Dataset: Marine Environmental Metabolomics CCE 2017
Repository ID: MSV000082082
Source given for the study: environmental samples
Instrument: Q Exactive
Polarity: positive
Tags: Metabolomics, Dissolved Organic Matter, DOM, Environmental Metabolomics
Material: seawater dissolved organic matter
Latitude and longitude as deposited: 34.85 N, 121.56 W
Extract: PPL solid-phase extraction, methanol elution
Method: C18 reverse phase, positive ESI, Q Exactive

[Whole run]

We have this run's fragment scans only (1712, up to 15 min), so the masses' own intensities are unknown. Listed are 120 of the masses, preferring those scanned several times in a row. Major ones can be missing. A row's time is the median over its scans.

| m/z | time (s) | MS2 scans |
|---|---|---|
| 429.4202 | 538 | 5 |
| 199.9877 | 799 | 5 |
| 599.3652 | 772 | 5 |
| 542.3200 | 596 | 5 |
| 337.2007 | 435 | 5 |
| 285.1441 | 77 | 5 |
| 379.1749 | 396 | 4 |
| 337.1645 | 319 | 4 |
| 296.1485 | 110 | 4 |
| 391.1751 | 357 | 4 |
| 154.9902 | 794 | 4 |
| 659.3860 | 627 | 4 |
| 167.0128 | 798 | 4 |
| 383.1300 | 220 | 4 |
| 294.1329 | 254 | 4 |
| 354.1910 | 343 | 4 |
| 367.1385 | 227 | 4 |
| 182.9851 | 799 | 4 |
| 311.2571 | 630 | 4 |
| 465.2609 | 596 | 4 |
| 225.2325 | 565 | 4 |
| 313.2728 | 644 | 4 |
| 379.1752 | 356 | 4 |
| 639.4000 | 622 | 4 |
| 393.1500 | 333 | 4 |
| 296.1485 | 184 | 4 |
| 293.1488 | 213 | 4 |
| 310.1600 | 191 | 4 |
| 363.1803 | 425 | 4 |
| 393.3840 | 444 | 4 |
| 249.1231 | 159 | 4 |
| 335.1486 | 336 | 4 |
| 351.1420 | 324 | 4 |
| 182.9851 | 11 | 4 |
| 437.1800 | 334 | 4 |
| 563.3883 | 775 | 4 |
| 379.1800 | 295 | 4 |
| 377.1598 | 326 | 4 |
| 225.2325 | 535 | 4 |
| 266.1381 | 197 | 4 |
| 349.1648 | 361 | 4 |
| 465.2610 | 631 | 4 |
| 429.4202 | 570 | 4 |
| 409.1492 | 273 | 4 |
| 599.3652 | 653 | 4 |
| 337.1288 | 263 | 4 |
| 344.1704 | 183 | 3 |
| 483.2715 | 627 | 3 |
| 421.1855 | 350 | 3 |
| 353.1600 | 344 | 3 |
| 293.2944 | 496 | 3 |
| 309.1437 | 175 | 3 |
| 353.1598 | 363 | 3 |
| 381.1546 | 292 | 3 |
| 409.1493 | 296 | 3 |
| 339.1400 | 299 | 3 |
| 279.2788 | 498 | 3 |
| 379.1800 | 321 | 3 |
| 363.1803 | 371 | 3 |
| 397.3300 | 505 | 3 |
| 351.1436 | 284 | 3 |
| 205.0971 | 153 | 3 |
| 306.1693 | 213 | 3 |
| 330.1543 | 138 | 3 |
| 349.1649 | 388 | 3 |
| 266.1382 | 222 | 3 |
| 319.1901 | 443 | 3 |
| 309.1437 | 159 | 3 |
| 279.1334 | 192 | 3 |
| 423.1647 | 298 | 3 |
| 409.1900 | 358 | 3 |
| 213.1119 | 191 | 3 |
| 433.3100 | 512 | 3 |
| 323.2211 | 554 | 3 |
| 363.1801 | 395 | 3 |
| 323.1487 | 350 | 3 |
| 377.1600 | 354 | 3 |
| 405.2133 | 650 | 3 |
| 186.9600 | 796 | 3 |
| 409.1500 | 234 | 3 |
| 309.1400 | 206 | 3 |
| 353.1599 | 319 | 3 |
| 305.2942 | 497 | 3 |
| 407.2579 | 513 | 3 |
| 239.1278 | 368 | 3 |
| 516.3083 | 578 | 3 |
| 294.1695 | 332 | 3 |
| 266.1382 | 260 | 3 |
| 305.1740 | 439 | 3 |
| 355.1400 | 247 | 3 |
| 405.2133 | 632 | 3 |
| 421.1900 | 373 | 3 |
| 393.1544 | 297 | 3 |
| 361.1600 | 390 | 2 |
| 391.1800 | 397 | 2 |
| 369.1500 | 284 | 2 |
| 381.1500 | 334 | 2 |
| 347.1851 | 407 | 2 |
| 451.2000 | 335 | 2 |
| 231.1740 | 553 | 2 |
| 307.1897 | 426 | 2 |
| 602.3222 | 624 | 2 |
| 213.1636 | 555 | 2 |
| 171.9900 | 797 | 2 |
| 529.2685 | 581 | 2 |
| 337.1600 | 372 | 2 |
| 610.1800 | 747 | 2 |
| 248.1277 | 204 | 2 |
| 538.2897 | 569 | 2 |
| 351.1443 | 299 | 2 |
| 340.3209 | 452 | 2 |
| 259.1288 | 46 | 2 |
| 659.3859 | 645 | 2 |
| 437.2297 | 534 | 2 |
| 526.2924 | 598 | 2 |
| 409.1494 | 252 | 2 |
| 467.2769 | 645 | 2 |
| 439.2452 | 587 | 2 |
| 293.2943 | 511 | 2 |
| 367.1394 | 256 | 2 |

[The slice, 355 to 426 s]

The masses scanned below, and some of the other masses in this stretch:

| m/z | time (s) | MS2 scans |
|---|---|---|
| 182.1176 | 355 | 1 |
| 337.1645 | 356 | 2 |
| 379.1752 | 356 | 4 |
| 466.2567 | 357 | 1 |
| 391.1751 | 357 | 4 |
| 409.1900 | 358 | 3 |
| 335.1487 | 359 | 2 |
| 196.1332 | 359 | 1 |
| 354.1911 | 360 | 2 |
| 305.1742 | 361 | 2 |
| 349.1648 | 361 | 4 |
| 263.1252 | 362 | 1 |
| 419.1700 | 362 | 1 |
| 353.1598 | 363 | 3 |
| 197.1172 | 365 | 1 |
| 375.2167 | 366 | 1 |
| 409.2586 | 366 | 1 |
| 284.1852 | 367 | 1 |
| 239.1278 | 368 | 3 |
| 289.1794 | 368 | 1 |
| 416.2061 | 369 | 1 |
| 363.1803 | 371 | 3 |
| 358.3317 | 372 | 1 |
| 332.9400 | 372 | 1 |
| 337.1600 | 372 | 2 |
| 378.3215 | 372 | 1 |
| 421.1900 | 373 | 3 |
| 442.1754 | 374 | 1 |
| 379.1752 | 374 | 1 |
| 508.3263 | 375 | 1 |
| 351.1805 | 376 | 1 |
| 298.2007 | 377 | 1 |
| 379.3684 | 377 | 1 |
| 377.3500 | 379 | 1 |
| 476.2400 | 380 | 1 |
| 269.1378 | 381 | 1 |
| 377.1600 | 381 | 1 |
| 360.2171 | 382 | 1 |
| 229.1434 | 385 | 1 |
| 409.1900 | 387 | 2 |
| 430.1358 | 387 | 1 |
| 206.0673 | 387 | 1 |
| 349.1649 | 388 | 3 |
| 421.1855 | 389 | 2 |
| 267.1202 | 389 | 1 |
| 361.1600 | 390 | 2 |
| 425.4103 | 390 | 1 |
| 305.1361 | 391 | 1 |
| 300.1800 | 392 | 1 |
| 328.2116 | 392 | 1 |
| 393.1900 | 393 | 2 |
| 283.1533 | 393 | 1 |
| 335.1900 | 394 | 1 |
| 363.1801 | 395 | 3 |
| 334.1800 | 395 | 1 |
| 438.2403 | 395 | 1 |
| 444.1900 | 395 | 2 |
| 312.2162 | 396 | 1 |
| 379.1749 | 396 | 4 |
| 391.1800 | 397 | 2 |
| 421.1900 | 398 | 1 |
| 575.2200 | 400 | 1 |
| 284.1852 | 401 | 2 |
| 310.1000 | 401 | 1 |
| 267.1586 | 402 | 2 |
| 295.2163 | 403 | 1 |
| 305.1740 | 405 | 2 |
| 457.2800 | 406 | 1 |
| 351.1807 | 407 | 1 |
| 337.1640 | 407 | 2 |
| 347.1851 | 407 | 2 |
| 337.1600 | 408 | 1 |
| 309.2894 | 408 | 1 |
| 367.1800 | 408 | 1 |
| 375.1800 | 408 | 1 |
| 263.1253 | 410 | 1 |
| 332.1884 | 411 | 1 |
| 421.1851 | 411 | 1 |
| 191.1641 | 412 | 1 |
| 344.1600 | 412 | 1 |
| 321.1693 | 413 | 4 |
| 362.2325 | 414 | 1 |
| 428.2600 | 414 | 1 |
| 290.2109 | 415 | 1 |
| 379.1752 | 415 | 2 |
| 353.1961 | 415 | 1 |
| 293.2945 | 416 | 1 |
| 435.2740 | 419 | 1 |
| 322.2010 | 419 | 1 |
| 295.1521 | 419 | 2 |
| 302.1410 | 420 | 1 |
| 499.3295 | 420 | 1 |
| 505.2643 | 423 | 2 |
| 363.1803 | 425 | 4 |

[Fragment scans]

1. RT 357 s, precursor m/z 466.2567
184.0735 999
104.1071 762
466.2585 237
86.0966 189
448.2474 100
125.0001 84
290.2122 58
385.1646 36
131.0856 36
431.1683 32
Ion C21H41NO8P+, likely [M+H]+ of C21H40NO8P; structure open. Class: Glycerophospholipids.
Fragment ions: 86.0966 C5H12N+ | 104.1071 C5H14NO+ | 125.0001 C2H6O4P+ | 184.0735 C5H15NO4P+ | 290.2122 C18H28NO2+ | 448.2474 C21H39NO7P+ loss of H2O | 466.2585 C21H41NO8P+ precursor

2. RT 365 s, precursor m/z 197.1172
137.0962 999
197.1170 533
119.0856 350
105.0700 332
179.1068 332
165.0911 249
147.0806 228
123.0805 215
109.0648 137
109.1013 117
Ion formula C11H17O3+; adduct and structure open.
Fragment ions: 105.0700 C8H9+ loss of C3H8O3 | 109.0648 C7H9O+ loss of C4H8O2 | 109.1013 C8H13+ loss of C3H4O3 | 119.0856 C9H11+ loss of C2H6O3 | 123.0805 C8H11O+ loss of C3H6O2 | 137.0962 C9H13O+ loss of C2H4O2 | 147.0806 C10H11O+ | 165.0911 C10H13O2+ loss of CH4O | 179.1068 C11H15O2+ loss of H2O | 197.1170 C11H17O3+ precursor

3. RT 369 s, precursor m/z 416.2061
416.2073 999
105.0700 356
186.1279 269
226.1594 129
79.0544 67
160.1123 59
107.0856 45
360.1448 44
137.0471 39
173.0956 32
Ion C23H30NO6+, likely [M+H]+ of C23H29NO6; structure open.
Structure candidates for C23H29NO6 [M+H]+, most likely first: Protostemotinine, COC1=C(C)C(=O)OC12C(=O)C(C)=C1CCCCN3C(C4CC(C)C(=O)O4)CCC132: 8% | COCCC=CC12C3CC4C5C(C)C(=C6OC(=O)C(C)=C6OC)OC5(O3)C1CCN42: 5% | none of these: 87%
Fragment ions: 79.0544 C6H7+ | 105.0700 C8H9+ | 107.0856 C8H11+ | 137.0471 C7H7NO2+• | 160.1123 C11H14N+ | 173.0956 C12H13O+ | 186.1279 C13H16N+ | 226.1594 C16H20N+ | 360.1448 C19H22NO6+ loss of C4H8 | 416.2073 C23H30NO6+ precursor

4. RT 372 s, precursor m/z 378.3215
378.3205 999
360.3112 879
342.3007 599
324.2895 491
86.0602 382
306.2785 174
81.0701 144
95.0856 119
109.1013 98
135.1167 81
Ion C20H44NO5+, likely [M+H]+ of C20H43NO5; structure open.
Fragment ions: 81.0701 C6H9+ | 86.0602 C4H8NO+ | 95.0856 C7H11+ | 109.1013 C8H13+ | 135.1167 C10H15+ | 306.2785 C20H36NO+ | 324.2895 C20H38NO2+ loss of 3 H2O | 342.3007 C20H40NO3+ loss of 2 H2O | 360.3112 C20H42NO4+ loss of H2O | 378.3205 C20H44NO5+ precursor

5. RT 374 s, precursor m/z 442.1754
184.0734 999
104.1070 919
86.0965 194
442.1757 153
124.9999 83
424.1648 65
Low-mass fragments fit 104.1070 C5H14NO+, 86.0965 C5H12N+. Commonly read as 104.1070 (choline), though other structures fit.

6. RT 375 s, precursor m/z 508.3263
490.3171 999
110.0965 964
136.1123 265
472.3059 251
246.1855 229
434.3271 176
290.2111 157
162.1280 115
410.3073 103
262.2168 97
Ion formula C28H46NO7+; adduct and structure open.
Fragment ions: 110.0965 C7H12N+ | 136.1123 C9H14N+ | 162.1280 C11H16N+ | 246.1855 C16H24NO+ | 262.2168 C17H28NO+ | 290.2111 C18H28NO2+ | 434.3271 C26H44NO4+ loss of C2H2O3 | 472.3059 C28H42NO5+ loss of 2 H2O | 490.3171 C28H44NO6+ loss of H2O

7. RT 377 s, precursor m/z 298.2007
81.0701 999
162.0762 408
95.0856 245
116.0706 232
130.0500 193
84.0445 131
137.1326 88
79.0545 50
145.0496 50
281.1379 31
Ion C16H28NO4+, likely [M+H]+ of C16H27NO4; structure open. Class: Carboxylic acids and derivatives.
Structure candidates for C16H27NO4 [M+H]+, most likely first: COC(=O)CCC(NCC=C(C)CCC=C(C)C)C(=O)O (in silico): 16% | none of these: 84%
Fragment ions: 79.0545 C6H7+ | 81.0701 C6H9+ | 84.0445 C4H6NO+ | 95.0856 C7H11+ | 116.0706 C5H10NO2+ | 130.0500 C5H8NO3+ | 137.1326 C10H17+ | 145.0496 C6H9O4+ | 162.0762 C6H12NO4+

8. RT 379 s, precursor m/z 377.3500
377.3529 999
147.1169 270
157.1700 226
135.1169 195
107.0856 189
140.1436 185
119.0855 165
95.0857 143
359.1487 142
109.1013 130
Low-mass fragments fit 157.1700 C9H21N2+, 147.1169 C11H15+, 140.1436 C9H18N+, 135.1169 C10H15+, 119.0855 C9H11+, 109.1013 C8H13+, 107.0856 C8H11+, 95.0857 C7H11+.

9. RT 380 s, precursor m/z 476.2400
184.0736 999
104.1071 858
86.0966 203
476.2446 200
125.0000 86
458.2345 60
Ranked ion formulas (unconfirmed): C22H39NO8P+, score 0.59; C27H35NNaO5+, score 0.09. Top candidate: [M+H]+ of C22H38NO8P. Assuming C22H39NO8P+: assigned product ions: 184.0736 C5H15NO4P+, 125.0000 C2H6O4P+, 104.1071 C5H14NO+, 86.0966 C5H12N+.

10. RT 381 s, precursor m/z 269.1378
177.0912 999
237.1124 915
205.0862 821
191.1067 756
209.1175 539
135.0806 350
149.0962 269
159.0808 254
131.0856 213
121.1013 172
Ion C14H21O5+, likely [M+H]+ of C14H20O5; structure open.
Fragment ions: 121.1013 C9H13+ | 131.0856 C10H11+ | 135.0806 C9H11O+ | 149.0962 C10H13O+ | 159.0808 C11H11O+ | 177.0912 C11H13O2+ loss of C3H8O3 | 191.1067 C12H15O2+ loss of C2H6O3 | 205.0862 C12H13O3+ | 209.1175 C12H17O3+ loss of C2H4O2 | 237.1124 C13H17O4+ loss of CH4O

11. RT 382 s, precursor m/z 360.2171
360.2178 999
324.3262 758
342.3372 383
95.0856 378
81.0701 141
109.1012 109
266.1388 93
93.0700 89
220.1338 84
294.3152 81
Low-mass fragments fit 109.1012 C8H13+, 95.0856 C7H11+, 93.0700 C7H9+, 81.0701 C6H9+.

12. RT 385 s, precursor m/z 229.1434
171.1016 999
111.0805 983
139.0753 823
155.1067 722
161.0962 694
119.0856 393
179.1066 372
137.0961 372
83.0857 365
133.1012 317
Ion C12H21O4+, likely [M+H]+ of C12H20O4; structure open.
Fragment ions: 83.0857 C6H11+ | 111.0805 C7H11O+ | 119.0856 C9H11+ | 137.0961 C9H13O+ loss of C3H8O3 | 139.0753 C8H11O2+ loss of C4H10O2 | 155.1067 C9H15O2+ loss of C3H6O2 | 161.0962 C11H13O+ | 171.1016 C9H15O3+ loss of C3H6O | 179.1066 C11H15O2+

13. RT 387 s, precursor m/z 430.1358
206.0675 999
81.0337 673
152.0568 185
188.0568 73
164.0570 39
Low-mass fragments fit 81.0337 C5H5O+.

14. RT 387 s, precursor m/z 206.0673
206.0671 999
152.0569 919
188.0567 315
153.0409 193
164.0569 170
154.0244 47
Ion formula C8H8N5O2+; adduct and structure open. Class: Imidazopyrimidines.
Fragment ions: 152.0569 C5H6N5O+ loss of C3H2O | 153.0409 C5H5N4O2+ loss of C3H3N | 164.0569 C6H6N5O+ loss of C2H2O | 188.0567 C8H6N5O+ loss of H2O | 206.0671 C8H8N5O2+ precursor

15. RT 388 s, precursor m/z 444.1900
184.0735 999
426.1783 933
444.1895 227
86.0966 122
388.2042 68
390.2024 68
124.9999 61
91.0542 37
Low-mass fragments fit 86.0966 C5H12N+. Ranked ion formulas (unconfirmed): C19H31N3O7P+, score 0.12.

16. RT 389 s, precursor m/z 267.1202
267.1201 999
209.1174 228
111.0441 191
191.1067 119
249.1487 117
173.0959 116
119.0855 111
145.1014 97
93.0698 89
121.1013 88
Ion C12H20NaO5+, likely [M+Na]+ of C12H20O5; structure open.
Fragment ions: 93.0698 C7H9+ | 111.0441 C6H7O2+ | 119.0855 C9H11+ | 121.1013 C9H13+ | 173.0959 C12H13O+ | 191.1067 C12H15O2+ | 209.1174 C12H17O3+ | 267.1201 C12H20NaO5+ precursor

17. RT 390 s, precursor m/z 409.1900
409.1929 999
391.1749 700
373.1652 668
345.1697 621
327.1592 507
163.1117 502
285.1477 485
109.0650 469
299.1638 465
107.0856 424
Probably not a sample metabolite as such: calcium adduct ion, CaC17H36NO5Cl+.

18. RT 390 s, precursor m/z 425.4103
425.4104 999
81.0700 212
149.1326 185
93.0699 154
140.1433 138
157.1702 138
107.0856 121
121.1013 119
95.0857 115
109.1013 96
Best formula C26H52N2O2 as [M+H]+; not identified further.
Fragment ions: 81.0700 C6H9+ | 93.0699 C7H9+ | 95.0857 C7H11+ | 107.0856 C8H11+ | 109.1013 C8H13+ | 121.1013 C9H13+ | 140.1433 C9H18N+ | 149.1326 C11H17+ | 157.1702 C9H21N2+ | 425.4104 C26H53N2O2+ precursor

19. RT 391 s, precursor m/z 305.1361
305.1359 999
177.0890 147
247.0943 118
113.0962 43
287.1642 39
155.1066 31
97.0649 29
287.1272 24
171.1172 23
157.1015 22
Ion C15H22NaO5+, likely [M+Na]+ of C15H22O5; structure open.
Fragment ions: 97.0649 C6H9O+ | 113.0962 C7H13O+ | 155.1066 C9H15O2+ | 157.1015 C12H13+ | 171.1172 C13H15+ | 177.0890 C9H14NaO2+ | 247.0943 C12H16NaO4+ loss of C3H6O | 305.1359 C15H22NaO5+ precursor

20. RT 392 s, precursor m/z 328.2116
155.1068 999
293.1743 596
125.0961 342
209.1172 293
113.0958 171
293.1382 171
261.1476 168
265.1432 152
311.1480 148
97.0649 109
Ion C17H30NO5+, likely [M+NH4]+ of C17H26O5; structure open.
Fragment ions: 97.0649 C6H9O+ | 113.0958 C7H13O+ | 125.0961 C8H13O+ | 155.1068 C9H15O2+ | 209.1172 C12H17O3+ | 261.1476 C16H21O3+ | 265.1432 C15H21O4+ | 293.1743 C17H25O4+ loss of H2O + NH3

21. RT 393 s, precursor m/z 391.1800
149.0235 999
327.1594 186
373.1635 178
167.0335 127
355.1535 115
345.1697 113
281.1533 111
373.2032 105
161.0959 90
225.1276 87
Probably not a sample metabolite as such: calcium adduct ion, CaC17H34NO4Cl+.

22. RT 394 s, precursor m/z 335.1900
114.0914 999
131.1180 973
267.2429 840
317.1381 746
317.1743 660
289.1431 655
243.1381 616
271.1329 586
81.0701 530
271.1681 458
Probably not a sample metabolite as such: calcium adduct ion, CaC18H31O3+.

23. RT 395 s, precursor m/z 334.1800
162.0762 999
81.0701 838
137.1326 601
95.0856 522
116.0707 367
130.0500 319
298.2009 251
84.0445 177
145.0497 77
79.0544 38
Low-mass fragments fit 162.0762 C6H12NO4+, 145.0497 C6H9O4+, 137.1326 C10H17+, 130.0500 C5H8NO3+, 116.0707 C5H10NO2+, 95.0856 C7H11+, 84.0445 C4H6NO+, 81.0701 C6H9+. Commonly read as 84.0445 (glutamate or glutamine fragment), though other structures fit.

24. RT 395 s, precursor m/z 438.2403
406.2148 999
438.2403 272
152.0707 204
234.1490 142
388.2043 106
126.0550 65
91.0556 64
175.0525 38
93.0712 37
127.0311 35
Neutral losses: CH4O to 406.2148. Low-mass fragments fit 152.0707 C8H10NO2+, 126.0550 C6H8NO2+.

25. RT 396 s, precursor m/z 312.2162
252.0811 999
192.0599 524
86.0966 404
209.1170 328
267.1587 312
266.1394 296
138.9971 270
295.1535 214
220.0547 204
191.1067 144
Tentative composition C17H30NO4+. A better scan would help confirm this. Some main peaks are unassigned, so the spectrum may be mixed.

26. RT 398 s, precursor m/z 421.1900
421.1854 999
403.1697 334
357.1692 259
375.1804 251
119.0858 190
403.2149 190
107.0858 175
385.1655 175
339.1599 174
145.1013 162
Low-mass fragments fit 119.0858 C9H11+, 107.0858 C8H11+.

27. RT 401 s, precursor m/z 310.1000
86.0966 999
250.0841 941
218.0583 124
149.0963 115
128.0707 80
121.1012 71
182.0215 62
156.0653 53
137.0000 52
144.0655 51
Low-mass fragments fit 156.0653 C7H10NO3+, 144.0655 C6H10NO3+, 128.0707 C6H10NO2+, 86.0966 C5H12N+. Commonly read as 86.0966 (leucine or isoleucine immonium), though other structures fit.

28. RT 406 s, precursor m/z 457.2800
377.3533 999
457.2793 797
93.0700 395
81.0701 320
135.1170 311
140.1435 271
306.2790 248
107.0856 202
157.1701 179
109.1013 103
Low-mass fragments fit 157.1701 C9H21N2+, 140.1435 C9H18N+, 135.1170 C10H15+, 109.1013 C8H13+, 107.0856 C8H11+, 93.0700 C7H9+, 81.0701 C6H9+.

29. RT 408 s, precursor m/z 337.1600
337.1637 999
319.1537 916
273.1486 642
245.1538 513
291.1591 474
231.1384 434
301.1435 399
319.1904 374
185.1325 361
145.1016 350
Probably not a sample metabolite as such: calcium adduct ion, CaC13H31NO4S+.

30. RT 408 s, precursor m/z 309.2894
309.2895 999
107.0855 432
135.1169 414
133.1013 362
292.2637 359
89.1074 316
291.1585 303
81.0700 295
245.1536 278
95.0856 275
Tentative composition C19H37N2O+.
Fragment ions: 81.0700 C6H9+ | 89.1074 C4H13N2+ | 95.0856 C7H11+ | 107.0855 C8H11+ | 135.1169 C10H15+ | 292.2637 C19H34NO+ loss of NH3 | 309.2895 C19H37N2O+ precursor

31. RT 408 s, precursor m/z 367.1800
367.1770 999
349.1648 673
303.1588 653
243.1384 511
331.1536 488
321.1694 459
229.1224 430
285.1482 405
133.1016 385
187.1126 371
Probably not a sample metabolite as such: calcium adduct ion, CaC18H31O5+.

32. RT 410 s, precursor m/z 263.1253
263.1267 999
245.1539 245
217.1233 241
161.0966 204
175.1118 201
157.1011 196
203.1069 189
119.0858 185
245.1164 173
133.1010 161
Tentative composition C13H20NaO4+.
Fragment ions: 119.0858 C9H11+ | 157.1011 C12H13+ | 161.0966 C11H13O+ | 175.1118 C12H15O+ | 203.1069 C13H15O2+ | 263.1267 C13H20NaO4+ precursor

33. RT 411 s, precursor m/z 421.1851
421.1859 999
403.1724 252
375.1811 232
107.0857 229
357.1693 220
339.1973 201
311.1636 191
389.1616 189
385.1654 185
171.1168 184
Ion C22H29O8+, likely [M+H]+ of C22H28O8; structure open.
Fragment ions: 107.0857 C8H11+ | 171.1168 C13H15+ | 311.1636 C20H23O3+ | 357.1693 C21H25O5+ loss of CH2O2 + H2O | 375.1811 C21H27O6+ loss of CH2O2 | 385.1654 C22H25O6+ loss of 2 H2O | 421.1859 C22H29O8+ precursor

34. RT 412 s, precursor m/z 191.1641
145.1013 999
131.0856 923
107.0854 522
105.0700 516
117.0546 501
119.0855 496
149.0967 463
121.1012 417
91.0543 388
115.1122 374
Tentative composition C10H23O3+. A better scan would help confirm this. Some main peaks are unassigned, so the spectrum may be mixed.

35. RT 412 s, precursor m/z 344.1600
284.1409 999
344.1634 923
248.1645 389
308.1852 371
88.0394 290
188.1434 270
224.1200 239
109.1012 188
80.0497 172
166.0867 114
Low-mass fragments fit 166.0867 C9H12NO2+, 109.1012 C8H13+, 88.0394 C3H6NO2+, 80.0497 C5H6N+.

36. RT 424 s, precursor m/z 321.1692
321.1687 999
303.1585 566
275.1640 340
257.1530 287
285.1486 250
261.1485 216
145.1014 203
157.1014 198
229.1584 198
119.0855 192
Ion C18H25O5+, likely [M+H]+ of C18H24O5; structure open.
Fragment ions: 119.0855 C9H11+ | 157.1014 C12H13+ | 229.1584 C16H21O+ loss of C2H4O4 | 257.1530 C17H21O2+ loss of CH2O2 + H2O | 261.1485 C16H21O3+ loss of C2H4O2 | 275.1640 C17H23O3+ loss of CH2O2 | 285.1486 C18H21O3+ loss of 2 H2O | 303.1585 C18H23O4+ loss of H2O | 321.1687 C18H25O5+ precursor

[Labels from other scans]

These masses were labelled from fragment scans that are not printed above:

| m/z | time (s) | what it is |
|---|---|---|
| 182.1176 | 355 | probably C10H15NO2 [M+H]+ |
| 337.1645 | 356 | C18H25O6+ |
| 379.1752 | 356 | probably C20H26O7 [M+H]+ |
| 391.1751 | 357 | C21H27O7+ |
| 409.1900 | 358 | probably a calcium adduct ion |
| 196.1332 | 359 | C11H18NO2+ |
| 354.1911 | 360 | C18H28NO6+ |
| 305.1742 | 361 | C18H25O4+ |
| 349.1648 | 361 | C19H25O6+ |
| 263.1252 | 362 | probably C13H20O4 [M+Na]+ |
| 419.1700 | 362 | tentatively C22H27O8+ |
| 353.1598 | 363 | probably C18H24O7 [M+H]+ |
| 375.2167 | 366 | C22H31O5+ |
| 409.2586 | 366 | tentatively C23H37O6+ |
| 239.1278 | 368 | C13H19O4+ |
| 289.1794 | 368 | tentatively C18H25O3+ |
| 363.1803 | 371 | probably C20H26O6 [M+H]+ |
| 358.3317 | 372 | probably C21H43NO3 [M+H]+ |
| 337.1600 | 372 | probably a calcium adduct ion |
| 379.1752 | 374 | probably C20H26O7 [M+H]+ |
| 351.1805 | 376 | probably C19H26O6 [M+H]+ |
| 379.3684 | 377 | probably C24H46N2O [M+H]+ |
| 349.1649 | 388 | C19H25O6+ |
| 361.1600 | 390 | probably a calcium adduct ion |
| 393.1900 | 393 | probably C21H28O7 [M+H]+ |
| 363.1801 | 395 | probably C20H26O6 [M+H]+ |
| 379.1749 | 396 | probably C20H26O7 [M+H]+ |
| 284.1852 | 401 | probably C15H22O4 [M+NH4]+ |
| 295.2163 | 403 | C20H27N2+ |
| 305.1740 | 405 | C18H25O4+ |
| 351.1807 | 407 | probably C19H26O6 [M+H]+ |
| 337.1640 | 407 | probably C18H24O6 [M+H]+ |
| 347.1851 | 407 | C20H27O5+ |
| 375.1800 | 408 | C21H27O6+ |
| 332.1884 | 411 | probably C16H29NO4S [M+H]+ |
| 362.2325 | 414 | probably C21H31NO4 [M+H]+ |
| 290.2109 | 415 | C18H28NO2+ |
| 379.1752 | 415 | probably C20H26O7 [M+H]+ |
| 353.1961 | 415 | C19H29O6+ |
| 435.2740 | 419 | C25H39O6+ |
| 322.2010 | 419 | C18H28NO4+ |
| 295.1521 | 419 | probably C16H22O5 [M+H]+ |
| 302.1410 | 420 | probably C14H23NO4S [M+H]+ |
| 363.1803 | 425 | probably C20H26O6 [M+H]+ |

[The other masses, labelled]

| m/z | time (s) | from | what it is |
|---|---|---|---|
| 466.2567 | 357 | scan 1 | probably C21H40NO8P [M+H]+ |
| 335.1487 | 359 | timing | probably [M+H-H2O]+ of the molecule that gives 353.1598 (C18H24O7) |
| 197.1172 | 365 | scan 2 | C11H17O3+ |
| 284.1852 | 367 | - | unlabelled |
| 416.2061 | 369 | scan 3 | probably C23H29NO6 [M+H]+ |
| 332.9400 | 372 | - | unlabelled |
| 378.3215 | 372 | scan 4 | probably C20H43NO5 [M+H]+ |
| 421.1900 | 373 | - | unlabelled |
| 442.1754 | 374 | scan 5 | unlabelled |
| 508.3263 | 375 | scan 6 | C28H46NO7+ |
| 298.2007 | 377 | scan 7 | probably C16H27NO4 [M+H]+ |
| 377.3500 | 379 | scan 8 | unlabelled |
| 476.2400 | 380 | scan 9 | unlabelled |
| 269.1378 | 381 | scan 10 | probably C14H20O5 [M+H]+ |
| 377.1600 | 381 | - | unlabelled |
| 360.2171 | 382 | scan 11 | unlabelled |
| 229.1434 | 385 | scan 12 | probably C12H20O4 [M+H]+ |
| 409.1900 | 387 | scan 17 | probably a calcium adduct ion |
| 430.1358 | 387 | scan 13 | unlabelled |
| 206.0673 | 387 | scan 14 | C8H8N5O2+ |
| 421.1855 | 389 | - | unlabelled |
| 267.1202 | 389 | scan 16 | probably C12H20O5 [M+Na]+ |
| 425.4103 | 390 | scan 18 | probably C26H52N2O2 [M+H]+ |
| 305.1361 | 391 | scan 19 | probably C15H22O5 [M+Na]+ |
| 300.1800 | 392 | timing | probably [M+NH4]+ of the molecule that gives 305.1361 (C15H22O5) |
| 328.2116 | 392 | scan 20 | probably C17H26O5 [M+NH4]+ |
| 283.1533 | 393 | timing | probably [M+H]+ of the molecule that gives 305.1361 (C15H22O5) |
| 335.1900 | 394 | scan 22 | probably a calcium adduct ion |
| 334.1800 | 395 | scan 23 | unlabelled |
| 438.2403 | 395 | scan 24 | unlabelled |
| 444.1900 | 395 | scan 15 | unlabelled |
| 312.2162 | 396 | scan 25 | tentatively C17H30NO4+ (the spectrum may be mixed) |
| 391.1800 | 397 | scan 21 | probably a calcium adduct ion |
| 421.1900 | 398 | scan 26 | unlabelled |
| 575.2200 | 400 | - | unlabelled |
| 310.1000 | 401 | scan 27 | unlabelled |
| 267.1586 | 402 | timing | probably [M+H]+ of the molecule that gives 284.1852 (C15H22O4) |
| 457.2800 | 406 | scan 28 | unlabelled |
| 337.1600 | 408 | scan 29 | probably a calcium adduct ion |
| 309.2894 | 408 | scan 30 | tentatively C19H37N2O+ |
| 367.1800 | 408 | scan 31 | probably a calcium adduct ion |
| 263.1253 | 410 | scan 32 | tentatively C13H20NaO4+ |
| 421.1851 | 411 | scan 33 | probably C22H28O8 [M+H]+ |
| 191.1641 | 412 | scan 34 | tentatively C10H23O3+ (the spectrum may be mixed) |
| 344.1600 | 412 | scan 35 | unlabelled |
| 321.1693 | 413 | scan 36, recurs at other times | probably C18H24O5 [M+H]+ (perhaps background, or a peak's tail) |
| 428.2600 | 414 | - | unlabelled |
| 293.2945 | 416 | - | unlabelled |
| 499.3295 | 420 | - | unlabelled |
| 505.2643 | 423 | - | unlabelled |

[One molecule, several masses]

- At 363 s, 2 masses probably come from one molecule, C18H24O7: 353.1598 [M+H]+ and 335.1487 [M+H-H2O]+.
- At 391 s, 3 masses probably come from one molecule, C15H22O5: 305.1361 [M+Na]+, 283.1533 [M+H]+ and 300.1800 [M+NH4]+.
- At 401 s, 2 masses probably come from one molecule, C15H22O4: 284.1852 [M+NH4]+ and 267.1586 [M+H]+.